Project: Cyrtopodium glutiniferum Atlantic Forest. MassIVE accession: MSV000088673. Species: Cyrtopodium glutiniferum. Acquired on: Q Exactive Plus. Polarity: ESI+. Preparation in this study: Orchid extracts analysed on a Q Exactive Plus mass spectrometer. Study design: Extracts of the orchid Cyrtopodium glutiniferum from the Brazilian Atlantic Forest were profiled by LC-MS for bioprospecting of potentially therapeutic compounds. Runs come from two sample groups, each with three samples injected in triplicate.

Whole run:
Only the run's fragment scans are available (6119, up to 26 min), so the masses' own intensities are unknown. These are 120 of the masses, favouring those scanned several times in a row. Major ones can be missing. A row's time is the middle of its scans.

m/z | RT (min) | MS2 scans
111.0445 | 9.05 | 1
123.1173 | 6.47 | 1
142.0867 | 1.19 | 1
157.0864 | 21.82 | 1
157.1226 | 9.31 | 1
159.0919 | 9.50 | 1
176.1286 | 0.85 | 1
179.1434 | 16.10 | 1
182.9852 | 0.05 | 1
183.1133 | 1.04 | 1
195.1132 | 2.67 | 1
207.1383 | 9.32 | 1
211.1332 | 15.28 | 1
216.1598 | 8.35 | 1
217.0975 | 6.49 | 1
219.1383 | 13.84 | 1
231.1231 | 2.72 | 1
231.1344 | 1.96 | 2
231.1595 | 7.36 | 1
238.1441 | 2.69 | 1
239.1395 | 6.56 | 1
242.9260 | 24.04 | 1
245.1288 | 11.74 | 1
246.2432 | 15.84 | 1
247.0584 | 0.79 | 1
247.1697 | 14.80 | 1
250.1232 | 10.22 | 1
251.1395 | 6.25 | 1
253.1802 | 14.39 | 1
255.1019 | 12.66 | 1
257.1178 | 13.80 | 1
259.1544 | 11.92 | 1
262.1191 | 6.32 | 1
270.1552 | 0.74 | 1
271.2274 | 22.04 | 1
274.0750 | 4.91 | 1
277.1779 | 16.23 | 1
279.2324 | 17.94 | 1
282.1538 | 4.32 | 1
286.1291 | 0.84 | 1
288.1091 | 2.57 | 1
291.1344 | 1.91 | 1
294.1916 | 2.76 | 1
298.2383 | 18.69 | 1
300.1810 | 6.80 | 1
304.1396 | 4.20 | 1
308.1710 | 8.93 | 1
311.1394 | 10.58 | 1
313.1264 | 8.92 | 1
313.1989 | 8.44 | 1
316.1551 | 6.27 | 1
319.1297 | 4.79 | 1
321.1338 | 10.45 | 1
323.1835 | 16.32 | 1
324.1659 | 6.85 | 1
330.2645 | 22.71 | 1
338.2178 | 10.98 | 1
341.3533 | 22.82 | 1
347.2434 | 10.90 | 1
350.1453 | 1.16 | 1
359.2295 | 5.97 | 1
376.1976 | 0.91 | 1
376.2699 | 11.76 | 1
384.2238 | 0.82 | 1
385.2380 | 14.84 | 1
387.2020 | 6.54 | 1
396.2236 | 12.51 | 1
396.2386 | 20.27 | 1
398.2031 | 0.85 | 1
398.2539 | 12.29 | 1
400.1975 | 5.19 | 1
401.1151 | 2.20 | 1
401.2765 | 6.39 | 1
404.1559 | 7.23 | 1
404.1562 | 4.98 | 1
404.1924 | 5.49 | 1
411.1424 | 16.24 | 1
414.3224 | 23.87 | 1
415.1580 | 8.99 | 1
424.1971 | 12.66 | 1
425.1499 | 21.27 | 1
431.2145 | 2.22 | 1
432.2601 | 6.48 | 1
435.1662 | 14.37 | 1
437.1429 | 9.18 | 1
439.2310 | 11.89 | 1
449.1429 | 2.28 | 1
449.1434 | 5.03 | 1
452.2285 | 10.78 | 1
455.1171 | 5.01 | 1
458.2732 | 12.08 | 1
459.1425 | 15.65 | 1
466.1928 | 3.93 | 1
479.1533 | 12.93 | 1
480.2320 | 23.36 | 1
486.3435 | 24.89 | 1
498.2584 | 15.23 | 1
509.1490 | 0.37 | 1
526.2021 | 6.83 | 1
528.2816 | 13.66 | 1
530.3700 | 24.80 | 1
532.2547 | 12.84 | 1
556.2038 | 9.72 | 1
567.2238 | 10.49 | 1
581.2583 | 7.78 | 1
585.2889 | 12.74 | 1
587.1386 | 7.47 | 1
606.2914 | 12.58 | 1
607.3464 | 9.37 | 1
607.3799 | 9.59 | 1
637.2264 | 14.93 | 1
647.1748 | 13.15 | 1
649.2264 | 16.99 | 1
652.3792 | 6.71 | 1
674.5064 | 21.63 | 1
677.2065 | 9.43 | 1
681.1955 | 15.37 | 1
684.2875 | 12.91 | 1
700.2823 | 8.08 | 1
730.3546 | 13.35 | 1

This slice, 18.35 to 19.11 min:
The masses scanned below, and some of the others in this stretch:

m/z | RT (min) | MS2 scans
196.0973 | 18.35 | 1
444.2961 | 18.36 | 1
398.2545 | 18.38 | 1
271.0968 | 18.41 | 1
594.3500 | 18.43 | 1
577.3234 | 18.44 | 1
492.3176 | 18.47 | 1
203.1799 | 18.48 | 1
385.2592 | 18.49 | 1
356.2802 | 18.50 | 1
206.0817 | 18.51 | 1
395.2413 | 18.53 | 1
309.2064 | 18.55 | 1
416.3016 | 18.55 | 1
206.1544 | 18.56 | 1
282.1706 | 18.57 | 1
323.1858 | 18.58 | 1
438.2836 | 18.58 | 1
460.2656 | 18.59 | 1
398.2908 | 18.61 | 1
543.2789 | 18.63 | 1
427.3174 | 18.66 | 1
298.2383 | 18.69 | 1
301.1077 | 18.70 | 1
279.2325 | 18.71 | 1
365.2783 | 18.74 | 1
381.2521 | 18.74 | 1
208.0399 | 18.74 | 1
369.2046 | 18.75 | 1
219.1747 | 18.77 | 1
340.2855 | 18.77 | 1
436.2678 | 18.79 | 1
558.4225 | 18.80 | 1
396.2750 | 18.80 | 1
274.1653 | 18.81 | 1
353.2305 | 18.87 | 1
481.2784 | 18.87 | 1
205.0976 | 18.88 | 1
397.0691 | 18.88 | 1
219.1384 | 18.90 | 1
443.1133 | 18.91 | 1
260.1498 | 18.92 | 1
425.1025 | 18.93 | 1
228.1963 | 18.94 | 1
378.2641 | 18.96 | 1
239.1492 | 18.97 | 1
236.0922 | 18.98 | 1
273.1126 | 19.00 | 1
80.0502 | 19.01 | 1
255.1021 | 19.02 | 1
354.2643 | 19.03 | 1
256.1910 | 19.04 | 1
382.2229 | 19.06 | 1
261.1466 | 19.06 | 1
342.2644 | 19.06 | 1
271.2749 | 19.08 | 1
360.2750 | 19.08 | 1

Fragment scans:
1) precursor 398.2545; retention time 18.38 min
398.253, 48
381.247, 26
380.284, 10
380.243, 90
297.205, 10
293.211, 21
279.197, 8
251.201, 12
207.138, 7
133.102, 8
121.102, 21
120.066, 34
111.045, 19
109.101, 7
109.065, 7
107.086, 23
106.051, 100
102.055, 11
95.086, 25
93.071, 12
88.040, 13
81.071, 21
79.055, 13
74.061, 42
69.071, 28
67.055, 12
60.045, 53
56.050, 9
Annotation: Ion C21H36NO6+, likely [M+H]+ of C21H35NO6; structure open.
Peak assignments:
- m/z 56.050 C3H6N+
- m/z 60.045 C2H6NO+
- m/z 67.055 C5H7+
- m/z 69.071 C5H9+
- m/z 74.061 C3H8NO+
- m/z 79.055 C6H7+
- m/z 81.071 C6H9+
- m/z 88.040 C3H6NO2+
- m/z 93.071 C7H9+
- m/z 95.086 C7H11+
- m/z 102.055 C4H8NO2+
- m/z 106.051 C3H8NO3+
- m/z 107.086 C8H11+
- m/z 109.065 C7H9O+
- m/z 109.101 C8H13+
- m/z 111.045 C6H7O2+
- m/z 120.066 C4H10NO3+
- m/z 121.102 C9H13+
- m/z 133.102 C10H13+
- m/z 251.201 C16H27O2+ loss of C5H9NO4
- m/z 279.197 C17H27O3+ loss of C4H9NO3
- m/z 398.253 C21H36NO6+ precursor

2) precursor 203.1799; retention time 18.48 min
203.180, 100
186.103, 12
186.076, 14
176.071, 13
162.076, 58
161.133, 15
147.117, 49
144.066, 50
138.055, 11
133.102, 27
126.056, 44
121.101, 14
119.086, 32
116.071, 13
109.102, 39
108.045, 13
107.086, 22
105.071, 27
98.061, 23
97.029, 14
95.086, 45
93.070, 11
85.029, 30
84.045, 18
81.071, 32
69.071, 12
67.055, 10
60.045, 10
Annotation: Composition C15H23+; not identified further.
Peak assignments:
- m/z 67.055 C5H7+ loss of C10H16
- m/z 69.071 C5H9+ loss of C10H14
- m/z 81.071 C6H9+ loss of C9H14
- m/z 93.070 C7H9+ loss of C8H14
- m/z 95.086 C7H11+ loss of C8H12
- m/z 105.071 C8H9+ loss of C7H14
- m/z 107.086 C8H11+ loss of C7H12
- m/z 109.102 C8H13+ loss of C7H10
- m/z 119.086 C9H11+ loss of C6H12
- m/z 121.101 C9H13+ loss of C6H10
- m/z 133.102 C10H13+ loss of C5H10
- m/z 147.117 C11H15+ loss of C4H8
- m/z 161.133 C12H17+ loss of C3H6
- m/z 203.180 C15H23+ precursor

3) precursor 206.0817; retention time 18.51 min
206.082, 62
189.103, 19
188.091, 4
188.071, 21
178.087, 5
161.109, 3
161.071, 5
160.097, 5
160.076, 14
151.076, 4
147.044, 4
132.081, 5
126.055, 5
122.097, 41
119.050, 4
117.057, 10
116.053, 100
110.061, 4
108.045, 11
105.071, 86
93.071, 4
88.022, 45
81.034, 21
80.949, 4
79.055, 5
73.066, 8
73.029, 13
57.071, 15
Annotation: Composition C11H12NO3+; not identified further.
Peak assignments:
- m/z 73.029 C3H5O2+ loss of C8H7NO
- m/z 79.055 C6H7+ loss of C5H5NO3
- m/z 81.034 C5H5O+ loss of C6H7NO2
- m/z 105.071 C8H9+ loss of C3H3NO3
- m/z 108.045 C6H6NO+ loss of C5H6O2
- m/z 122.097 C8H12N+ loss of C3O3
- m/z 126.055 C6H8NO2+ loss of C5H4O
- m/z 132.081 C9H10N+ loss of C2H2O3
- m/z 160.076 C10H10NO+ loss of CH2O2
- m/z 178.087 C10H12NO2+ loss of CO
- m/z 188.071 C11H10NO2+ loss of H2O
- m/z 206.082 C11H12NO3+ precursor

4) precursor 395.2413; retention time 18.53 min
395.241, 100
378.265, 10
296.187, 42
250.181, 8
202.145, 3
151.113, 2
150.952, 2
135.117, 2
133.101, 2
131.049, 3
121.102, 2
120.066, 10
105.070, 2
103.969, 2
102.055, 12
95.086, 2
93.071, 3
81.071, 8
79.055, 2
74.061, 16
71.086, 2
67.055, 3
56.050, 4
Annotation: By mass alone: 121.102 C9H13+, 120.066 C4H10NO3+, 102.055 C4H8NO2+, 93.071 C7H9+, 81.071 C6H9+, 79.055 C6H7+, 74.061 C3H8NO+, 67.055 C5H7+.

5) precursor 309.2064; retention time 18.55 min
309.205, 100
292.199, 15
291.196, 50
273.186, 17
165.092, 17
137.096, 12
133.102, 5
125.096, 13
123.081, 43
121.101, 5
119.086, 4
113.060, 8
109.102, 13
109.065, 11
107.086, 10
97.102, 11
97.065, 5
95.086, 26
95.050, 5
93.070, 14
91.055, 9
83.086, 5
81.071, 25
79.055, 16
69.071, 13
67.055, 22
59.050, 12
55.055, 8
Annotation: Precursor loses 2 H2O to 273.186. By mass alone: 165.092 C10H13O2+, 137.096 C9H13O+, 133.102 C10H13+, 125.096 C8H13O+, 123.081 C8H11O+, 121.101 C9H13+, 119.086 C9H11+, 113.060 C6H9O2+, 109.102 C8H13+, 109.065 C7H9O+, 107.086 C8H11+, 97.102 C7H13+, 97.065 C6H9O+, 95.086 C7H11+, 95.050 C6H7O+, 93.070 C7H9+, 91.055 C7H7+, 83.086 C6H11+, 81.071 C6H9+, 79.055 C6H7+, 69.071 C5H9+, 67.055 C5H7+, 59.050 C3H7O+, 55.055 C4H7+.

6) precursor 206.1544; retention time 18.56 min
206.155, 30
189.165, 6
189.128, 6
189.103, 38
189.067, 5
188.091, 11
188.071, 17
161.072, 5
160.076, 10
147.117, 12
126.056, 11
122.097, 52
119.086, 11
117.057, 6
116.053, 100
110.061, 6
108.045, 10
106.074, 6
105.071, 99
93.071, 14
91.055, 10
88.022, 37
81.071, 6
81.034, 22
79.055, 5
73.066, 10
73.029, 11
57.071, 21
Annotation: Ion C13H20NO+, likely [M+H]+ of C13H19NO; structure open.
Peak assignments:
- m/z 57.071 C4H9+ loss of C9H11NO
- m/z 73.066 C4H9O+ loss of C9H11N
- m/z 79.055 C6H7+ loss of C7H13NO
- m/z 81.034 C5H5O+ loss of C8H15N
- m/z 81.071 C6H9+ loss of C7H11NO
- m/z 91.055 C7H7+ loss of C6H13NO
- m/z 93.071 C7H9+ loss of C6H11NO
- m/z 105.071 C8H9+ loss of C5H11NO
- m/z 108.045 C6H6NO+ loss of C7H14
- m/z 110.061 C6H8NO+ loss of C7H12
- m/z 119.086 C9H11+ loss of C4H9NO
- m/z 122.097 C8H12N+ loss of C5H8O
- m/z 147.117 C11H15+ loss of C2H5NO
- m/z 189.128 C13H17O+ loss of NH3
- m/z 206.155 C13H20NO+ precursor

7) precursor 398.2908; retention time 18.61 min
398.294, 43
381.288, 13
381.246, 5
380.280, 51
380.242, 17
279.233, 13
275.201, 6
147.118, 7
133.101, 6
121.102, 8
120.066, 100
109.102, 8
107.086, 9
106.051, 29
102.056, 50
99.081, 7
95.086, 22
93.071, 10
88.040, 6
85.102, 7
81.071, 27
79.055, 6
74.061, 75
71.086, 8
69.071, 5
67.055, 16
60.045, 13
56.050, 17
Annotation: Ion C22H40NO5+, likely [M+H]+ of C22H39NO5; structure open. Likely class: Carboxylic acids and derivatives.
Peak assignments:
- m/z 56.050 C3H6N+
- m/z 60.045 C2H6NO+
- m/z 67.055 C5H7+
- m/z 69.071 C5H9+
- m/z 71.086 C5H11+
- m/z 74.061 C3H8NO+
- m/z 79.055 C6H7+
- m/z 81.071 C6H9+
- m/z 85.102 C6H13+
- m/z 88.040 C3H6NO2+
- m/z 93.071 C7H9+
- m/z 95.086 C7H11+
- m/z 99.081 C6H11O+
- m/z 102.056 C4H8NO2+
- m/z 106.051 C3H8NO3+
- m/z 107.086 C8H11+
- m/z 109.102 C8H13+
- m/z 120.066 C4H10NO3+
- m/z 121.102 C9H13+
- m/z 133.101 C10H13+
- m/z 147.118 C11H15+
- m/z 279.233 C18H31O2+ loss of C4H9NO3
- m/z 398.294 C22H40NO5+ precursor

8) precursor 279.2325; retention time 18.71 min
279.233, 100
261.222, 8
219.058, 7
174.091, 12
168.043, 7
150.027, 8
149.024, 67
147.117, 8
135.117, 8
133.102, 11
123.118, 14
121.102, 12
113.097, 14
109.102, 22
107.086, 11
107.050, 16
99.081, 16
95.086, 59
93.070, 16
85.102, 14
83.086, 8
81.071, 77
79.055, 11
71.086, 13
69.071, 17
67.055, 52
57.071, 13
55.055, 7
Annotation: A weak lead: FA 18:2;O, C18H32O3, [M+H-H2O]+.
Peak assignments:
- m/z 55.055 C4H7+
- m/z 57.071 C4H9+
- m/z 67.055 C5H7+
- m/z 69.071 C5H9+
- m/z 71.086 C5H11+
- m/z 79.055 C6H7+
- m/z 81.071 C6H9+ loss of C12H22O2
- m/z 83.086 C6H11+ loss of C12H20O2
- m/z 85.102 C6H13+ loss of C12H18O2
- m/z 93.070 C7H9+ loss of C11H22O2
- m/z 95.086 C7H11+ loss of C11H20O2
- m/z 99.081 C6H11O+ loss of C12H20O
- m/z 107.050 C7H7O+ loss of C11H24O
- m/z 107.086 C8H11+ loss of C10H20O2
- m/z 109.102 C8H13+ loss of C10H18O2
- m/z 113.097 C7H13O+ loss of C11H18O
- m/z 121.102 C9H13+ loss of C9H18O2
- m/z 123.118 C9H15+ loss of C9H16O2
- m/z 133.102 C10H13+ loss of C8H18O2
- m/z 135.117 C10H15+ loss of C8H16O2
- m/z 147.117 C11H15+ loss of C7H16O2
- m/z 261.222 C18H29O+ loss of H2O
- m/z 279.233 C18H31O2+ precursor

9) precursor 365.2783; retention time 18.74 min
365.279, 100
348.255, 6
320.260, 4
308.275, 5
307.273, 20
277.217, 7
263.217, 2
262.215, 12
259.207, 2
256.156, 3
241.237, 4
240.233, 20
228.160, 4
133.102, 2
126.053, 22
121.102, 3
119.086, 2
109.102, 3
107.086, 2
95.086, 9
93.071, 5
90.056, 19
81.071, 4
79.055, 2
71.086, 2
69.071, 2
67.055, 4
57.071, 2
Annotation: Likely Lauramidopropyl betaine, CCCCCCCCCCCC(=O)NCCC[N+](C)(C)CC(=O)[O-] or a close isomer (C19H38N2O3, [M+Na]+). Likely class: Carboxylic acids and derivatives.
Peak assignments:
- m/z 57.071 C4H9+
- m/z 67.055 C5H7+
- m/z 69.071 C5H9+
- m/z 71.086 C5H11+
- m/z 79.055 C6H7+
- m/z 81.071 C6H9+
- m/z 90.056 C3H8NO2+
- m/z 93.071 C7H9+
- m/z 95.086 C7H11+
- m/z 107.086 C8H11+
- m/z 109.102 C8H13+
- m/z 119.086 C9H11+
- m/z 121.102 C9H13+
- m/z 126.053 C4H9NNaO2+
- m/z 133.102 C10H13+
- m/z 228.160 C12H22NO3+ loss of C7H16NNa
- m/z 240.233 C15H30NO+ loss of C4H8NNaO2
- m/z 259.207 C18H27O+
- m/z 262.215 C15H29NNaO+ loss of C4H9NO2
- m/z 277.217 C18H29O2+
- m/z 307.273 C17H36N2NaO+ loss of C2H2O2
- m/z 365.279 C19H38N2NaO3+ precursor

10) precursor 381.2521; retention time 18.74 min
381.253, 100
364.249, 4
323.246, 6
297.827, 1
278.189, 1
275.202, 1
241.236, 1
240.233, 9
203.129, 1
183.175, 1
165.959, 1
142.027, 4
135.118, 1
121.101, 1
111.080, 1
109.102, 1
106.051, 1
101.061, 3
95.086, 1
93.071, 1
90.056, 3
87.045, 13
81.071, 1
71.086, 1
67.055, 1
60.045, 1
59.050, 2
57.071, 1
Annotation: Comes out with scan 9, and together they fit one molecule, C19H38N2O3, as [M+Na]+ there and [M+K]+ here. Going by this scan only: Precursor loses C2H8NO4P to 240.233. By mass alone: 135.118 C10H15+, 109.102 C8H13+, 106.051 C3H8NO3+, 101.061 C5H9O2+, 95.086 C7H11+, 90.056 C3H8NO2+, 87.045 C4H7O2+, 81.071 C6H9+, 71.086 C5H11+, 60.045 C2H6NO+.

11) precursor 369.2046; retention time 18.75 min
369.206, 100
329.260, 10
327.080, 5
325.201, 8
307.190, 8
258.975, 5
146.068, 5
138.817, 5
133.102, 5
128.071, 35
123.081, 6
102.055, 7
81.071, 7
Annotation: Best ion formula, uncertain: C21H30NaO4+. A better scan would help confirm this.

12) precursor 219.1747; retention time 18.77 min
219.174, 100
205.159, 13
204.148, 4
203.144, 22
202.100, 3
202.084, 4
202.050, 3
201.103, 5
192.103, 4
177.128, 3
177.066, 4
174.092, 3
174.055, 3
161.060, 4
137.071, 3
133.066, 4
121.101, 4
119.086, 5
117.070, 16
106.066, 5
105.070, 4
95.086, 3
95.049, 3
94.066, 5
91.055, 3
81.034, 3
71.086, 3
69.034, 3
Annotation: Precursor loses C3H6 to 177.128. By mass alone: 121.101 C9H13+, 117.070 C9H9+, 105.070 C8H9+, 95.086 C7H11+, 95.049 C6H7O+, 91.055 C7H7+, 81.034 C5H5O+, 71.086 C5H11+, 69.034 C4H5O+.

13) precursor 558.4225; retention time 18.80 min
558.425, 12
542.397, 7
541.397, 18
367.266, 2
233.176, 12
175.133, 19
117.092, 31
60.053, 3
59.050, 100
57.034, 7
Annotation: Likely PPG (9), CC(O)COC(C)COC(C)COC(C)COC(C)COC(C)COC(C)COC(C)COC(C)CO (C27H56O10, [M+NH4]+). Likely class: Organooxygen compounds.
Ranked candidates for C27H56O10 [M+NH4]+:
- PPG (9), CC(O)COC(C)COC(C)COC(C)COC(C)COC(C)COC(C)COC(C)COC(C)CO 0.84
- not listed 0.16
Peak assignments:
- m/z 57.034 C3H5O+
- m/z 59.050 C3H7O+
- m/z 117.092 C6H13O2+
- m/z 175.133 C9H19O3+
- m/z 233.176 C12H25O4+
- m/z 541.397 C27H57O10+ loss of NH3
- m/z 558.425 C27H60NO10+ precursor

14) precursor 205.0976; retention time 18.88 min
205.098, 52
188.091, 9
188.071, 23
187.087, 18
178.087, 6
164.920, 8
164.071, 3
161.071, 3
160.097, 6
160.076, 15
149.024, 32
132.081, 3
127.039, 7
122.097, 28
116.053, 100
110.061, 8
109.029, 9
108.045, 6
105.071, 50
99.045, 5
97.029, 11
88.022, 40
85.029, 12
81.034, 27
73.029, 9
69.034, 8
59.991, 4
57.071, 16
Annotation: Best ion formula, uncertain: C11H13N2O2+.
Peak assignments:
- m/z 57.071 C4H9+ loss of C7H4N2O2
- m/z 69.034 C4H5O+ loss of C7H8N2O
- m/z 73.029 C3H5O2+ loss of C8H8N2
- m/z 81.034 C5H5O+ loss of C6H8N2O
- m/z 85.029 C4H5O2+ loss of C7H8N2
- m/z 97.029 C5H5O2+ loss of C6H8N2
- m/z 99.045 C5H7O2+ loss of C6H6N2
- m/z 105.071 C8H9+ loss of C3H4N2O2
- m/z 108.045 C6H6NO+ loss of C5H7NO
- m/z 109.029 C6H5O2+ loss of C5H8N2
- m/z 110.061 C6H8NO+ loss of C5H5NO
- m/z 122.097 C8H12N+ loss of C3HNO2
- m/z 160.076 C10H10NO+ loss of CH3NO
- m/z 178.087 C10H12NO2+ loss of HCN
- m/z 187.087 C11H11N2O+ loss of H2O
- m/z 188.071 C11H10NO2+ loss of NH3
- m/z 205.098 C11H13N2O2+ precursor

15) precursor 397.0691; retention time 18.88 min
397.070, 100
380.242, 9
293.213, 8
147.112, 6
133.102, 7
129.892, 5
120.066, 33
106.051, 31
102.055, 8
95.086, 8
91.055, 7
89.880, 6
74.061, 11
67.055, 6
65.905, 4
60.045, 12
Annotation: By mass alone: 133.102 C10H13+, 120.066 C4H10NO3+, 106.051 C3H8NO3+, 102.055 C4H8NO2+, 95.086 C7H11+, 91.055 C7H7+, 74.061 C3H8NO+, 67.055 C5H7+, 60.045 C2H6NO+.

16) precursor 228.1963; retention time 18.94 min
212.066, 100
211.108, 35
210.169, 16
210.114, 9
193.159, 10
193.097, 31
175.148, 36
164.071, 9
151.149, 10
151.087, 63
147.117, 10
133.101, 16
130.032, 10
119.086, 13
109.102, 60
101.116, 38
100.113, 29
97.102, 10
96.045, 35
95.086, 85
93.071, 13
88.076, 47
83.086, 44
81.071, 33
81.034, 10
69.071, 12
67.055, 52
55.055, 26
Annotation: Ion C13H26NO2+, likely [M+H]+ of C13H25NO2; structure open.
Ranked candidates for C13H25NO2 [M+H]+:
- 1-(heptan-2-ylamino)cyclopentane-1-carboxylic acid, CCCCCC(C)NC1(C(=O)O)CCCC1 0.43
- not listed 0.57
Peak assignments:
- m/z 55.055 C4H7+ loss of C9H19NO2
- m/z 67.055 C5H7+ loss of C8H19NO2
- m/z 69.071 C5H9+ loss of C8H17NO2
- m/z 81.034 C5H5O+
- m/z 81.071 C6H9+ loss of C7H17NO2
- m/z 83.086 C6H11+ loss of C7H15NO2
- m/z 88.076 C4H10NO+ loss of C9H16O
- m/z 93.071 C7H9+
- m/z 95.086 C7H11+ loss of C6H15NO2
- m/z 96.045 C5H6NO+
- m/z 97.102 C7H13+ loss of C6H13NO2
- m/z 100.113 C6H14N+ loss of C7H12O2
- m/z 109.102 C8H13+ loss of C5H13NO2
- m/z 119.086 C9H11+
- m/z 133.101 C10H13+
- m/z 147.117 C11H15+
- m/z 151.149 C11H19+ loss of C2H7NO2
- m/z 175.148 C13H19+ loss of 2 H2O + NH3
- m/z 193.159 C13H21O+ loss of H2O + NH3

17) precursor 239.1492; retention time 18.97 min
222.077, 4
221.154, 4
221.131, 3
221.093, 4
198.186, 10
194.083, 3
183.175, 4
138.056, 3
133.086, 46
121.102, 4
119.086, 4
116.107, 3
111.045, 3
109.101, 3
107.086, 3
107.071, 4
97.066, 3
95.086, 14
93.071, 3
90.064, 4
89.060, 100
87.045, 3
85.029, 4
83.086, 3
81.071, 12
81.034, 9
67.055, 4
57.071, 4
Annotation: Likely pentaethylene glycol, OCCOCCOCCOCCOCCO or a close isomer (C10H22O6, [M+H]+). Likely class: Organooxygen compounds.
Ranked candidates for C10H22O6 [M+H]+:
- pentaethylene glycol, OCCOCCOCCOCCOCCO 0.41
- not listed 0.59
Peak assignments:
- m/z 67.055 C5H7+
- m/z 81.034 C5H5O+
- m/z 81.071 C6H9+
- m/z 89.060 C4H9O2+ loss of C6H14O4
- m/z 95.086 C7H11+
- m/z 133.086 C6H13O3+ loss of C4H10O3

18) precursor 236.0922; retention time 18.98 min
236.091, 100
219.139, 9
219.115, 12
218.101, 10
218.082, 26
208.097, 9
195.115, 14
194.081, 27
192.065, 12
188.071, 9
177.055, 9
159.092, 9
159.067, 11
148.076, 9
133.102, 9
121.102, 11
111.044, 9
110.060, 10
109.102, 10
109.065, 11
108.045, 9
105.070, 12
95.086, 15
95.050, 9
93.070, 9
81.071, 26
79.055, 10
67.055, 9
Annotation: Precursor loses H2O to 218.082, CO to 208.097, C2H2O to 194.081. By mass alone: 159.092 C10H11N2+, 159.067 C8H7N4+, 133.102 C10H13+, 121.102 C9H13+, 111.044 C6H7O2+, 110.060 C6H8NO+, 109.102 C8H13+, 109.065 C7H9O+, 108.045 C6H6NO+, 105.070 C8H9+, 95.086 C7H11+, 95.050 C6H7O+, 93.070 C7H9+, 81.071 C6H9+, 79.055 C6H7+, 67.055 C5H7+.

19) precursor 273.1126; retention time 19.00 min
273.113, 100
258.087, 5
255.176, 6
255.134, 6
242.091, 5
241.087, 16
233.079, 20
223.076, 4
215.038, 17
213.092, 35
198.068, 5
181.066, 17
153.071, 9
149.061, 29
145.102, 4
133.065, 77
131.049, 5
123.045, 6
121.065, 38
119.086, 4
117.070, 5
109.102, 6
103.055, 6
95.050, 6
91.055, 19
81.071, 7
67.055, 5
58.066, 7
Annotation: Ion C16H17O4+, likely [M+H]+ of C16H16O4; structure open.
Ranked candidates for C16H16O4 [M+H]+:
- 3,3'-dimethoxystilbene-4,4'-diol, COc1cc(C=Cc2ccc(O)c(OC)c2)ccc1O 0.10
- COc1ccc(C=Cc2ccc(OC)c(O)c2)cc1O 0.03
- not listed 0.87
Peak assignments:
- m/z 67.055 C5H7+
- m/z 81.071 C6H9+ loss of C10H8O4
- m/z 91.055 C7H7+ loss of C9H10O4
- m/z 95.050 C6H7O+ loss of C10H10O3
- m/z 103.055 C8H7+ loss of C8H10O4
- m/z 109.102 C8H13+ loss of C8H4O4
- m/z 117.070 C9H9+ loss of C7H8O4
- m/z 119.086 C9H11+ loss of C7H6O4
- m/z 121.065 C8H9O+ loss of C8H8O3
- m/z 123.045 C7H7O2+ loss of C9H10O2
- m/z 131.049 C9H7O+ loss of C7H10O3
- m/z 133.065 C9H9O+ loss of C7H8O3
- m/z 145.102 C11H13+ loss of C5H4O4
- m/z 149.061 C9H9O2+ loss of C7H8O2
- m/z 153.071 C12H9+ loss of C4H8O4
- m/z 181.066 C13H9O+ loss of C3H8O3
- m/z 213.092 C14H13O2+ loss of C2H4O2
- m/z 223.076 C15H11O2+
- m/z 241.087 C15H13O3+ loss of CH4O
- m/z 273.113 C16H17O4+ precursor

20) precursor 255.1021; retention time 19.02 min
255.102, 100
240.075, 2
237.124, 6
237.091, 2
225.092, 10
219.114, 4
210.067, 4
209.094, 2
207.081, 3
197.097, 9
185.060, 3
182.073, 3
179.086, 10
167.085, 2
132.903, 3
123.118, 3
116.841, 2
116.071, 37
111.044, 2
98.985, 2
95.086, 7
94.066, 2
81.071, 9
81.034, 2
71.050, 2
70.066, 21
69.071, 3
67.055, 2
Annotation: Precursor loses CH2O to 225.092. By mass alone: 116.071 C5H10NO2+, 81.071 C6H9+, 70.066 C4H8N+, 69.071 C5H9+, 67.055 C5H7+. Ranked ion formulas (unconfirmed): C8H19N2O5S+, score 0.34.

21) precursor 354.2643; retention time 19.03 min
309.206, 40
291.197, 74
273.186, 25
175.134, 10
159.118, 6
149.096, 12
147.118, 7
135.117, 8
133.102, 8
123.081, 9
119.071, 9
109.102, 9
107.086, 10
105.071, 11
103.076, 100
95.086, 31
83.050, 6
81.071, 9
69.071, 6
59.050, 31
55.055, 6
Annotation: Composition C20H36NO4+; not identified further.
Peak assignments:
- m/z 55.055 C4H7+
- m/z 59.050 C3H7O+
- m/z 69.071 C5H9+
- m/z 81.071 C6H9+
- m/z 83.050 C5H7O+
- m/z 95.086 C7H11+
- m/z 103.076 C5H11O2+
- m/z 105.071 C8H9+
- m/z 107.086 C8H11+
- m/z 109.102 C8H13+
- m/z 119.071 C5H11O3+
- m/z 123.081 C8H11O+
- m/z 133.102 C10H13+
- m/z 135.117 C10H15+
- m/z 147.118 C11H15+
- m/z 149.096 C10H13O+
- m/z 159.118 C12H15+
- m/z 175.134 C9H19O3+ loss of C11H17NO
- m/z 273.186 C18H25O2+
- m/z 291.197 C18H27O3+

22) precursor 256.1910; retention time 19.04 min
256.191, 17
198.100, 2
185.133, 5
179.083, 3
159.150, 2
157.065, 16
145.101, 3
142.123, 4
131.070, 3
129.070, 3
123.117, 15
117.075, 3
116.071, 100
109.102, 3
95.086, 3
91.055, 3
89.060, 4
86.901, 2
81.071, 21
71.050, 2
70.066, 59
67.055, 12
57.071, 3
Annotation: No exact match. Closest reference: Leu-C9:0, CCCCCCCCC(=O)NC(CC(C)C)C(=O)O ([M+H]+ 272.2220), shifted by -16.0313 (-CH4). Likely C14H25NO3, observed as [M+H]+. Treat the relationship as a lead only.
Peak assignments:
- m/z 67.055 C5H7+ loss of C9H19NO3
- m/z 70.066 C4H8N+ loss of C10H18O3
- m/z 81.071 C6H9+ loss of C8H17NO3
- m/z 91.055 C7H7+
- m/z 95.086 C7H11+ loss of C7H15NO3
- m/z 109.102 C8H13+ loss of C6H13NO3
- m/z 116.071 C5H10NO2+ loss of C9H16O
- m/z 123.117 C9H15+ loss of C5H11NO3
- m/z 129.070 C10H9+
- m/z 145.101 C11H13+
- m/z 256.191 C14H26NO3+ precursor

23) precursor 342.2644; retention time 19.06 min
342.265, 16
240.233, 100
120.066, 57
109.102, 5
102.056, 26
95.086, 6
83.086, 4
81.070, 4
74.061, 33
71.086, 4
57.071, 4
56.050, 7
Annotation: Composition C19H36NO4+; not identified further. Likely class: Carboxylic acids and derivatives.
Peak assignments:
- m/z 56.050 C3H6N+
- m/z 74.061 C3H8NO+
- m/z 81.070 C6H9+
- m/z 83.086 C6H11+
- m/z 95.086 C7H11+
- m/z 102.056 C4H8NO2+
- m/z 109.102 C8H13+
- m/z 120.066 C4H10NO3+
- m/z 240.233 C15H30NO+ loss of C4H6O3
- m/z 342.265 C19H36NO4+ precursor

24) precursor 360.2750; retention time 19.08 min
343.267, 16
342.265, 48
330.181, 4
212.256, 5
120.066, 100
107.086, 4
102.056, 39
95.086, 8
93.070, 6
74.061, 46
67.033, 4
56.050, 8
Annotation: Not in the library, but it fragments like 3-hydroxyhexadecanoyl threonine (CCCCCCCCCCCCCC(O)CC(=O)NC(C(=O)O)C(C)O) offset by -14.0157 = -CH2. Formula C19H37NO5, [M+H]+. Reads as one CH2 fewer (demethylated form or lower homolog). Treat the relationship as a lead only.
Peak assignments:
- m/z 56.050 C3H6N+
- m/z 74.061 C3H8NO+
- m/z 93.070 C7H9+
- m/z 95.086 C7H11+
- m/z 102.056 C4H8NO2+
- m/z 107.086 C8H11+
- m/z 120.066 C4H10NO3+
- m/z 342.265 C19H36NO4+ loss of H2O

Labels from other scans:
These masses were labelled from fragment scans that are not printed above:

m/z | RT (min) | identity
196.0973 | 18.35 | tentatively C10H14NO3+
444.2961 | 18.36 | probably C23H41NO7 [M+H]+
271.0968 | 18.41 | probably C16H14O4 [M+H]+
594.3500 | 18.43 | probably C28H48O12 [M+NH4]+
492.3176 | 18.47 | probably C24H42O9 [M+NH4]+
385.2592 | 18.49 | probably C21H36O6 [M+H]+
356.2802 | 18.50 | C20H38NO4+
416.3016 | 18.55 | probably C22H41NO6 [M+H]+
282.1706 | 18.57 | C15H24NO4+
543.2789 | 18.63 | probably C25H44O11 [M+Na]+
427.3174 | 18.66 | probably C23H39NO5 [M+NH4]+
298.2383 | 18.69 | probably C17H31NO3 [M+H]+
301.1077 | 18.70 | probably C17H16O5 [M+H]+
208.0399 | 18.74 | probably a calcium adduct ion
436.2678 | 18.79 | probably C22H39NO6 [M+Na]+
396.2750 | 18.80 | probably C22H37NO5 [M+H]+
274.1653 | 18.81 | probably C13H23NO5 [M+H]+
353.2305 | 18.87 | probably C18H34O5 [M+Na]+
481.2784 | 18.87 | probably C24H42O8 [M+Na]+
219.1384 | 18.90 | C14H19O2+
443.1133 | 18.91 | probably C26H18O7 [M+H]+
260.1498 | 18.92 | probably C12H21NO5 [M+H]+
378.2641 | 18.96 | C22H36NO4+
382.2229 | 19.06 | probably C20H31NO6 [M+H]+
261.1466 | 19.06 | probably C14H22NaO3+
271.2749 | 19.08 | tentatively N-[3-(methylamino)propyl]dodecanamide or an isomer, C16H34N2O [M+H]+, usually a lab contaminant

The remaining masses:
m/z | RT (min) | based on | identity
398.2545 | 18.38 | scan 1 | probably C21H35NO6 [M+H]+
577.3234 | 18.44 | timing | probably [M+H]+ of the molecule that gives 594.3500 (C28H48O12)
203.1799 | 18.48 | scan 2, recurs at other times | C15H23+ (perhaps background, or a peak's tail)
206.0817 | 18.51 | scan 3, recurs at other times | C11H12NO3+ (perhaps background, or a peak's tail)
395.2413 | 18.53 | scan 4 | unknown
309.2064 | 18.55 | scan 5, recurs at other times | unknown (perhaps background, or a peak's tail)
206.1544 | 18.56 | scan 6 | probably C13H19NO [M+H]+
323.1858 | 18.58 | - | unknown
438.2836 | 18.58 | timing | probably [M+Na]+ of the molecule that gives 416.3016 (C22H41NO6)
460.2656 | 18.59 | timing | probably [M+2Na-H]+ of the molecule that gives 416.3016 (C22H41NO6)
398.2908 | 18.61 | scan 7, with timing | probably [M+H-H2O]+ of the molecule that gives 416.3016 (C22H41NO6)
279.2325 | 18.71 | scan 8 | tentatively FA 18:2;O, C18H32O3 [M+H-H2O]+
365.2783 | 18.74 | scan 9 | likely Lauramidopropyl betaine or an isomer, C19H38N2O3 [M+Na]+, usually a lab contaminant
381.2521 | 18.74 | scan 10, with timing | probably [M+K]+ of the molecule that gives 365.2783 (likely Lauramidopropyl betaine or an isomer), usually a lab contaminant
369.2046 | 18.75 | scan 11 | tentatively C21H30NaO4+
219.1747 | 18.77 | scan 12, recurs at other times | unknown (perhaps background, or a peak's tail)
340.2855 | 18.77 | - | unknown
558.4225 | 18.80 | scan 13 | likely PPG (9), C27H56O10 [M+NH4]+, usually a lab contaminant
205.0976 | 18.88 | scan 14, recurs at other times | tentatively C11H13N2O2+ (perhaps background, or a peak's tail)
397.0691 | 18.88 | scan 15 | unknown
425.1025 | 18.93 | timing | probably [M+H-H2O]+ of the molecule that gives 443.1133 (C26H18O7)
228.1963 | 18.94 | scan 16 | probably C13H25NO2 [M+H]+
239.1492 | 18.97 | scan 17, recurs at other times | likely pentaethylene glycol or an isomer, C10H22O6 [M+H]+, usually a lab contaminant (perhaps background, or a peak's tail)
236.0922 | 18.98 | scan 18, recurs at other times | unknown (perhaps background, or a peak's tail)
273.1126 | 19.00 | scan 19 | probably C16H16O4 [M+H]+
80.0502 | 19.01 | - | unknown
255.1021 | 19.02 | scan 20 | unknown
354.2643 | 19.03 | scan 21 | C20H36NO4+
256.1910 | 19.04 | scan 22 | probably C14H25NO3 [M+H]+
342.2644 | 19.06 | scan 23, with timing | probably [M+H-H2O]+ of the molecule that gives 360.2750 (C19H37NO5)
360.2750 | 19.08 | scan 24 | probably C19H37NO5 [M+H]+

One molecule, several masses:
- At 18.43 min, 2 masses probably come from one molecule, C28H48O12: 594.3500 [M+NH4]+ and 577.3234 [M+H]+.
- At 18.55 min, 4 masses probably come from one molecule, C22H41NO6: 416.3016 [M+H]+, 438.2836 [M+Na]+, 398.2908 [M+H-H2O]+ and 460.2656 [M+2Na-H]+.
- At 18.74 min, 2 masses probably come from one molecule, likely Lauramidopropyl betaine or an isomer (C19H38N2O3), usually a lab contaminant: 365.2783 [M+Na]+ and 381.2521 [M+K]+.
- At 18.91 min, 2 masses probably come from one molecule, C26H18O7: 443.1133 [M+H]+ and 425.1025 [M+H-H2O]+.
- At 19.08 min, 2 masses probably come from one molecule, C19H37NO5: 360.2750 [M+H]+ and 342.2644 [M+H-H2O]+.